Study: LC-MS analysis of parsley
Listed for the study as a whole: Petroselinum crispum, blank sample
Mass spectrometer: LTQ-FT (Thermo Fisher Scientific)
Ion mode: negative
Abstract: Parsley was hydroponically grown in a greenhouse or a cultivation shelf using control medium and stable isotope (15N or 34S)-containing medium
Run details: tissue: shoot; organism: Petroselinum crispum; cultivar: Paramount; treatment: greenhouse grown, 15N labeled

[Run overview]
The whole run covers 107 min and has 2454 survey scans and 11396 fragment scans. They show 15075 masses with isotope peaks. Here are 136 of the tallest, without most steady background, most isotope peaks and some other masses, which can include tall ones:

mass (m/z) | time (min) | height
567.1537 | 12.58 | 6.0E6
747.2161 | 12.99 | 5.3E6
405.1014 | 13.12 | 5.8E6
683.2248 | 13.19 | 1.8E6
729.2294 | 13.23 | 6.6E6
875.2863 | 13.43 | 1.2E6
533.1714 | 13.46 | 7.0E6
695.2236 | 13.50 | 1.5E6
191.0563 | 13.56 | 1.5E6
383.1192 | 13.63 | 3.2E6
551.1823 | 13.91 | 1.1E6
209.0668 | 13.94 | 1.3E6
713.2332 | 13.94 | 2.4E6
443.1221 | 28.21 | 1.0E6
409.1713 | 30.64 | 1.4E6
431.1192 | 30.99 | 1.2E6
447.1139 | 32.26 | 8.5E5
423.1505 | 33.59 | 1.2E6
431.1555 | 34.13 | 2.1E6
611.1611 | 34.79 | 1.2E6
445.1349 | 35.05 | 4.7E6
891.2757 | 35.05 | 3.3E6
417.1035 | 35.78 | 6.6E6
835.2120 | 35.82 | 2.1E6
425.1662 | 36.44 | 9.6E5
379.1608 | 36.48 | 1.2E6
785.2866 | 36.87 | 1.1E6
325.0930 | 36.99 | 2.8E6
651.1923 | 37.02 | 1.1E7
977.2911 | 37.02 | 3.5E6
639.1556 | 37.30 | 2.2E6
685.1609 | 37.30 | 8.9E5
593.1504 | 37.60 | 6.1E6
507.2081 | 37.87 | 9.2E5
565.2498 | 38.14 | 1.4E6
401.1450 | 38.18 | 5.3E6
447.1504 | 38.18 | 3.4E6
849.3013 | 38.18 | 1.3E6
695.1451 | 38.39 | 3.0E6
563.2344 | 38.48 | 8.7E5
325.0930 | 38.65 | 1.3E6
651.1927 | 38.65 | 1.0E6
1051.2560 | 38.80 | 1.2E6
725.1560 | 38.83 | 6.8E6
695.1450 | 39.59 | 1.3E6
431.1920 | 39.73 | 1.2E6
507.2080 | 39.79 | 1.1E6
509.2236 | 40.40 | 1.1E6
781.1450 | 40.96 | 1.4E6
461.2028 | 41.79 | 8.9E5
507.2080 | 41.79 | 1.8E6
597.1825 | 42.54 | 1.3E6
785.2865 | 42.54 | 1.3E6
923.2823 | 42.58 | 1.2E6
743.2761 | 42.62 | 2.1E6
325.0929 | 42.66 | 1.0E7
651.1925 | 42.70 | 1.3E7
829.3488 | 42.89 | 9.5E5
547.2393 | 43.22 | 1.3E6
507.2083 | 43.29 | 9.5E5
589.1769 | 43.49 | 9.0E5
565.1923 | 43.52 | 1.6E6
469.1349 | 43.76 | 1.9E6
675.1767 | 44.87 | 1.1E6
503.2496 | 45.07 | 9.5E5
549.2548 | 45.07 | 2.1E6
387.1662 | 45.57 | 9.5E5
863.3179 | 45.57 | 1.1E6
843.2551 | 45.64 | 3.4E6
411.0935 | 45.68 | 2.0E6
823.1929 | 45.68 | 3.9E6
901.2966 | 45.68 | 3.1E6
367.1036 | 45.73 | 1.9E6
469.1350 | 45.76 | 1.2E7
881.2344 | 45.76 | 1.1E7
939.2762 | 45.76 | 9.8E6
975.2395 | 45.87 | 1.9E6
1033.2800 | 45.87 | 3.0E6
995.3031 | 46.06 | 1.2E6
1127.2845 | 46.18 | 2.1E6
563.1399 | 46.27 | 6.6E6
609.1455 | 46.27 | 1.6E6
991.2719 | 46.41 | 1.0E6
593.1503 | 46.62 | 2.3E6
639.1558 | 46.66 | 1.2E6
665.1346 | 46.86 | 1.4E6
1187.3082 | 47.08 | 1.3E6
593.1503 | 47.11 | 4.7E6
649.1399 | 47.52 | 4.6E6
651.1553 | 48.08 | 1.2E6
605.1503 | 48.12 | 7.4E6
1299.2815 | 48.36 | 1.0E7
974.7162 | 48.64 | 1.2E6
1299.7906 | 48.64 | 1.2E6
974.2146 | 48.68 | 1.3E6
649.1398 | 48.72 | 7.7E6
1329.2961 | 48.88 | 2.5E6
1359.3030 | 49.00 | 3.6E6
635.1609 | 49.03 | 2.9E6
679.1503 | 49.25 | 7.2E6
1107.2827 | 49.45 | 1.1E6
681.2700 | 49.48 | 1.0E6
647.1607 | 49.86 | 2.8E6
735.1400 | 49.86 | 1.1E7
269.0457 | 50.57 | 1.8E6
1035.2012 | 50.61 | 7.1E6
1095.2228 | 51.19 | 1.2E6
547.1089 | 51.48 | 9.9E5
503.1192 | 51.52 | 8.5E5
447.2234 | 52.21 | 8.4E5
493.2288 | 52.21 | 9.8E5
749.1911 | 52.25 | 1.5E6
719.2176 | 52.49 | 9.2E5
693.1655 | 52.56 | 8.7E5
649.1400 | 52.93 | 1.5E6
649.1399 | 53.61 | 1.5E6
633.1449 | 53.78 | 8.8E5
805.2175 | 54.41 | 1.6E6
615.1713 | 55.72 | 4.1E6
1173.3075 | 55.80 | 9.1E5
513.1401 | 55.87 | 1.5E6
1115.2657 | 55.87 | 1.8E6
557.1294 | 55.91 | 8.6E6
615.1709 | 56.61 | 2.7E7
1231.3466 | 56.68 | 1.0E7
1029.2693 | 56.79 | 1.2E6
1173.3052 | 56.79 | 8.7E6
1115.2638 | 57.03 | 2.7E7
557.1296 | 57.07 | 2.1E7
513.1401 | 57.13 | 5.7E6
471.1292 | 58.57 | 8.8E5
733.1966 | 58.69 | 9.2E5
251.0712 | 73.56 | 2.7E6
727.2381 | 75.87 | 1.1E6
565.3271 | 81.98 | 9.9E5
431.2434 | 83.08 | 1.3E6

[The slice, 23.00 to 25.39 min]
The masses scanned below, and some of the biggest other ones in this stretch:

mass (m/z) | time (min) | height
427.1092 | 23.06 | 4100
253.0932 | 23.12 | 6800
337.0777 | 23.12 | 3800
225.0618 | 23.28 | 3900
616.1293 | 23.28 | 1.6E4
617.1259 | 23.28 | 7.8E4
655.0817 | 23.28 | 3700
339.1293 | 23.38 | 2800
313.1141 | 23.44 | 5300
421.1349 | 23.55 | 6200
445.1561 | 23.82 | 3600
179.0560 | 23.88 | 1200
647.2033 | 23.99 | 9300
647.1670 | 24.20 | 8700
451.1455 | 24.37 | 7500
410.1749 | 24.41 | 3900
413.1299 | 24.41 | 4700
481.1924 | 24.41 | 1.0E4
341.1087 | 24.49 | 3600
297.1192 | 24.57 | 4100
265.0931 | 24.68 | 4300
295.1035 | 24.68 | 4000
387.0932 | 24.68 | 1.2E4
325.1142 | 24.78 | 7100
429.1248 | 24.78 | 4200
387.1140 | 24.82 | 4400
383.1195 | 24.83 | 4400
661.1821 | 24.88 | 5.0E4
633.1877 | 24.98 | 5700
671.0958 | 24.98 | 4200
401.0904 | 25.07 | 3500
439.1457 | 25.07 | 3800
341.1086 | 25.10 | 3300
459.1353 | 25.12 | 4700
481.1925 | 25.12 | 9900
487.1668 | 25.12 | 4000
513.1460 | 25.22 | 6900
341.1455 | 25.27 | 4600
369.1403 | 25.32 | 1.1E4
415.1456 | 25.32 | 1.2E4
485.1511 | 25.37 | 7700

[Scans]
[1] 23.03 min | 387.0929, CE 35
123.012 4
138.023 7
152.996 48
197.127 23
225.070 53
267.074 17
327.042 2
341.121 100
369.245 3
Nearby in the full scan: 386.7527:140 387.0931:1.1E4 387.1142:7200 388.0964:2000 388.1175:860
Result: Tentative composition C16H19O11-. A better scan would help confirm this. Some main peaks are unassigned, so the spectrum may be mixed.

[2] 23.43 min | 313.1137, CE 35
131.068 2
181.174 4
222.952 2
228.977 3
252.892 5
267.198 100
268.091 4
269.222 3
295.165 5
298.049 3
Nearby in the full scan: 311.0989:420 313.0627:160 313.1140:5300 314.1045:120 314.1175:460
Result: Tentative composition C11H21O10-. This ion alone may not settle the call. Some main peaks are unassigned, so the spectrum may be mixed.

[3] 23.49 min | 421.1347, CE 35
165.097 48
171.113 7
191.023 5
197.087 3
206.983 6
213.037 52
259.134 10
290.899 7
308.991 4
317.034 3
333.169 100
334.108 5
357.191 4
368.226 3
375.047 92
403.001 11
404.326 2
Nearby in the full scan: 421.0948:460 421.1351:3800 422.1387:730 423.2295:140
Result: Tentative composition C17H25O12-. A better scan would help confirm this. Some main peaks are unassigned, so the spectrum may be mixed.

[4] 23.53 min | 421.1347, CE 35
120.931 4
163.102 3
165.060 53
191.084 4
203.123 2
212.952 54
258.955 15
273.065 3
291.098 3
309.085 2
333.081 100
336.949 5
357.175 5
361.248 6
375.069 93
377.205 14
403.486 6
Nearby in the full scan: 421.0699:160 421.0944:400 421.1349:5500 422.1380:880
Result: Tentative composition C17H25O12-. A better scan would help confirm this. Some main peaks are unassigned, so the spectrum may be mixed.

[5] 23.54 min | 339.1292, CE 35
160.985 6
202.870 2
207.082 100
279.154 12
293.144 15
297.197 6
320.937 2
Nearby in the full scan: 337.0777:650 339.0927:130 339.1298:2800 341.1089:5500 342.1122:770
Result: Tentative composition C13H23O10-. A better scan would help confirm this. Some main peaks are unassigned, so the spectrum may be mixed.

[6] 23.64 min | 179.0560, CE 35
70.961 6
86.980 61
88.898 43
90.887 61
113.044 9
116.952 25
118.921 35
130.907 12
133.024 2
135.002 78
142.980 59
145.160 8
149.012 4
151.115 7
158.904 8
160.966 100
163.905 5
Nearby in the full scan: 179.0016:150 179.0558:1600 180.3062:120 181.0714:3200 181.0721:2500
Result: Tentative composition C6H11O6-. Some main peaks are unassigned, so the spectrum may be mixed.

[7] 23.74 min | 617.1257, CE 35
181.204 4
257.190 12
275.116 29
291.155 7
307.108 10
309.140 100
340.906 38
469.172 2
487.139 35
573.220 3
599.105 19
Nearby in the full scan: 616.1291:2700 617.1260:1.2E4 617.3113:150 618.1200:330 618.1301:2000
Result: Tentative formulas, best first: C19H31N4O15P2-, score 0.77. Top candidate: [M-H]- of C19H32N4O15P2. If C19H31N4O15P2-: fragments: 340.906 C2H3N2O14P2-, 291.155 C12H23N2O6-.

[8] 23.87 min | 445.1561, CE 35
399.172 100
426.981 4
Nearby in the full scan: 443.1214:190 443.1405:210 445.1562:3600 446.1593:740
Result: Tentative composition C16H29O14-. A better scan would help confirm this. Some main peaks are unassigned, so the spectrum may be mixed.

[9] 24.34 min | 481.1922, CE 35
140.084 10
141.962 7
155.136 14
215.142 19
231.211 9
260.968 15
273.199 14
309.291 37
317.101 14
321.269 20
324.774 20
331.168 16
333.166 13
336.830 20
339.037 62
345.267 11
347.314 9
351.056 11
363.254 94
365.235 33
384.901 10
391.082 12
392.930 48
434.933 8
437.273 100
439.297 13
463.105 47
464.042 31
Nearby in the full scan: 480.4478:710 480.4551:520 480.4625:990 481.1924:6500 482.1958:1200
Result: Tentative composition C20H33O13-. A better scan would help confirm this. Some main peaks are unassigned, so the spectrum may be mixed.

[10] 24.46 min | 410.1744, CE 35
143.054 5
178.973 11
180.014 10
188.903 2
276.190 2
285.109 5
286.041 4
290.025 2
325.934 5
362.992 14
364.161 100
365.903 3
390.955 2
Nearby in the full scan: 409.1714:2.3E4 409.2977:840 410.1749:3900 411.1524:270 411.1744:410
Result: Tentative composition C17H29O11-. The selected precursor is its M+1 isotope peak.

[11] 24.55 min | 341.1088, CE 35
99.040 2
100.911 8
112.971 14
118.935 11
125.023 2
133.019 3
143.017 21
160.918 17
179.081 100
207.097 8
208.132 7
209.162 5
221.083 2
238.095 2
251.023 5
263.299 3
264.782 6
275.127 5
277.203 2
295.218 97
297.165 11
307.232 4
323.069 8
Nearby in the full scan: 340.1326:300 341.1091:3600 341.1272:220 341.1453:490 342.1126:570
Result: Tentative composition C12H21O11-. A better scan would help confirm this. Some main peaks are unassigned, so the spectrum may be mixed.

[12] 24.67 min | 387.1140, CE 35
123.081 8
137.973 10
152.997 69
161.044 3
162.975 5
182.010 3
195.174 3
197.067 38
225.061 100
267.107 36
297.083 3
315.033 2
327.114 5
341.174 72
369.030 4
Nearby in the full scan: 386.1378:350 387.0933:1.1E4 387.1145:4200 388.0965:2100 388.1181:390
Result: Tentative composition C13H23O13-. The spectrum may be mixed.

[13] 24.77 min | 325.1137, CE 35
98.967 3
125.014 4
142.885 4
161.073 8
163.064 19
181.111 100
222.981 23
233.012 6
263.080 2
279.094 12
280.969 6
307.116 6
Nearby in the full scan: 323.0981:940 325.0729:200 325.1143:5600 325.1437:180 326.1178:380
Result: Tentative composition C12H21O10-. A better scan would help confirm this. Some main peaks are unassigned, so the spectrum may be mixed.

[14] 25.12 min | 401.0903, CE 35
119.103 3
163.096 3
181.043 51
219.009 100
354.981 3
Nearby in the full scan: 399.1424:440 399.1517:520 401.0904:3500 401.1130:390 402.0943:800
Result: Tentative formulas, best first: C11H22N4O8PS-, score 0.12.

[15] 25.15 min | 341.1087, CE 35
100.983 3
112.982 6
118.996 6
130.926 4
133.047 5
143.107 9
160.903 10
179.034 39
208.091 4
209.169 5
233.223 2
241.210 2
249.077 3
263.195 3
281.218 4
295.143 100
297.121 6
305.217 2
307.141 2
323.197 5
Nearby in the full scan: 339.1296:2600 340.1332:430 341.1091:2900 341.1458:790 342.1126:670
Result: Tentative composition C12H21O11-. This ion alone may not settle the call. Some main peaks are unassigned, so the spectrum may be mixed.

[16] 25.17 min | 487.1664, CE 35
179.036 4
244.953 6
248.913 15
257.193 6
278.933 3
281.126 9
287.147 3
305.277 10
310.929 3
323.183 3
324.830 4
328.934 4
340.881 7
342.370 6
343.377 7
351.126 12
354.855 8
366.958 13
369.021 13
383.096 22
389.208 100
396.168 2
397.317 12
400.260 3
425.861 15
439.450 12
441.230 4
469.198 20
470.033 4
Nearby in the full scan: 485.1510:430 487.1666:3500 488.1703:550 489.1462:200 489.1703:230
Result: Tentative composition C18H31O15-. A better scan would help confirm this. Some main peaks are unassigned, so the spectrum may be mixed.

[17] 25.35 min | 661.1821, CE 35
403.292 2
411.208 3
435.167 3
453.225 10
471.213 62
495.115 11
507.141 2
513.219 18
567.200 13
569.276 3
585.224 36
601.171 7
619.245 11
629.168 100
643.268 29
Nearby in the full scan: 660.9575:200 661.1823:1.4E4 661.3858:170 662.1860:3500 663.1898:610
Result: Tentative composition C22H36F3O19-. This ion alone may not settle the call. Some main peaks are unassigned, so the spectrum may be mixed.

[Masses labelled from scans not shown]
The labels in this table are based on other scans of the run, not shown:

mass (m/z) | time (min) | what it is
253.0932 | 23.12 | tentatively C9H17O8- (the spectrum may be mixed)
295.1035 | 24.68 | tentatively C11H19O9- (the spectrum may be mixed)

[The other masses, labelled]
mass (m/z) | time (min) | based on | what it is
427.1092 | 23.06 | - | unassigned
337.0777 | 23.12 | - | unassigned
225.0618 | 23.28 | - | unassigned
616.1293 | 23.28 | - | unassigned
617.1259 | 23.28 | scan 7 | unassigned
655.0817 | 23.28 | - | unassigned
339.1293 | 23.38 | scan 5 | tentatively C13H23O10- (the spectrum may be mixed)
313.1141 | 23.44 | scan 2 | tentatively C11H21O10- (the spectrum may be mixed)
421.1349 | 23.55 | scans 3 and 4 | tentatively C17H25O12- (the spectrum may be mixed)
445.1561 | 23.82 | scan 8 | tentatively C16H29O14- (the spectrum may be mixed)
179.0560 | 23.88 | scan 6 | tentatively C6H11O6- (the spectrum may be mixed)
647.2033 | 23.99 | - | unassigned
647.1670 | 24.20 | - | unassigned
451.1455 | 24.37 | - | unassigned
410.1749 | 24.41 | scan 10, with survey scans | probably an isotope peak of 409.1714
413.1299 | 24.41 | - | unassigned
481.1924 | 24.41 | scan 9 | tentatively C20H33O13- (the spectrum may be mixed)
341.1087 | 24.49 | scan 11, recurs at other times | tentatively C12H21O11- (the spectrum may be mixed) (perhaps background, or a peak's tail)
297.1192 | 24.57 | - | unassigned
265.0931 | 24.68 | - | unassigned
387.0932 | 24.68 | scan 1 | tentatively C16H19O11- (the spectrum may be mixed)
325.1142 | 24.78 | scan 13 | tentatively C12H21O10- (the spectrum may be mixed)
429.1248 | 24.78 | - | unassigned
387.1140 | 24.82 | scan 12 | tentatively C13H23O13- (the spectrum may be mixed)
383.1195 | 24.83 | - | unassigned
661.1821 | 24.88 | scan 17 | tentatively C22H36F3O19- (the spectrum may be mixed)
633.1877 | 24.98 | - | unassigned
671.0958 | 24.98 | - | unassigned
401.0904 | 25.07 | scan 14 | unassigned
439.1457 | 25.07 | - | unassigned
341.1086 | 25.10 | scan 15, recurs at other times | tentatively C12H21O11- (the spectrum may be mixed) (perhaps background, or a peak's tail)
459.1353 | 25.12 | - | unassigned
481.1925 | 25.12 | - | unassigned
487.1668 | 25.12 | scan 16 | tentatively C18H31O15- (the spectrum may be mixed)
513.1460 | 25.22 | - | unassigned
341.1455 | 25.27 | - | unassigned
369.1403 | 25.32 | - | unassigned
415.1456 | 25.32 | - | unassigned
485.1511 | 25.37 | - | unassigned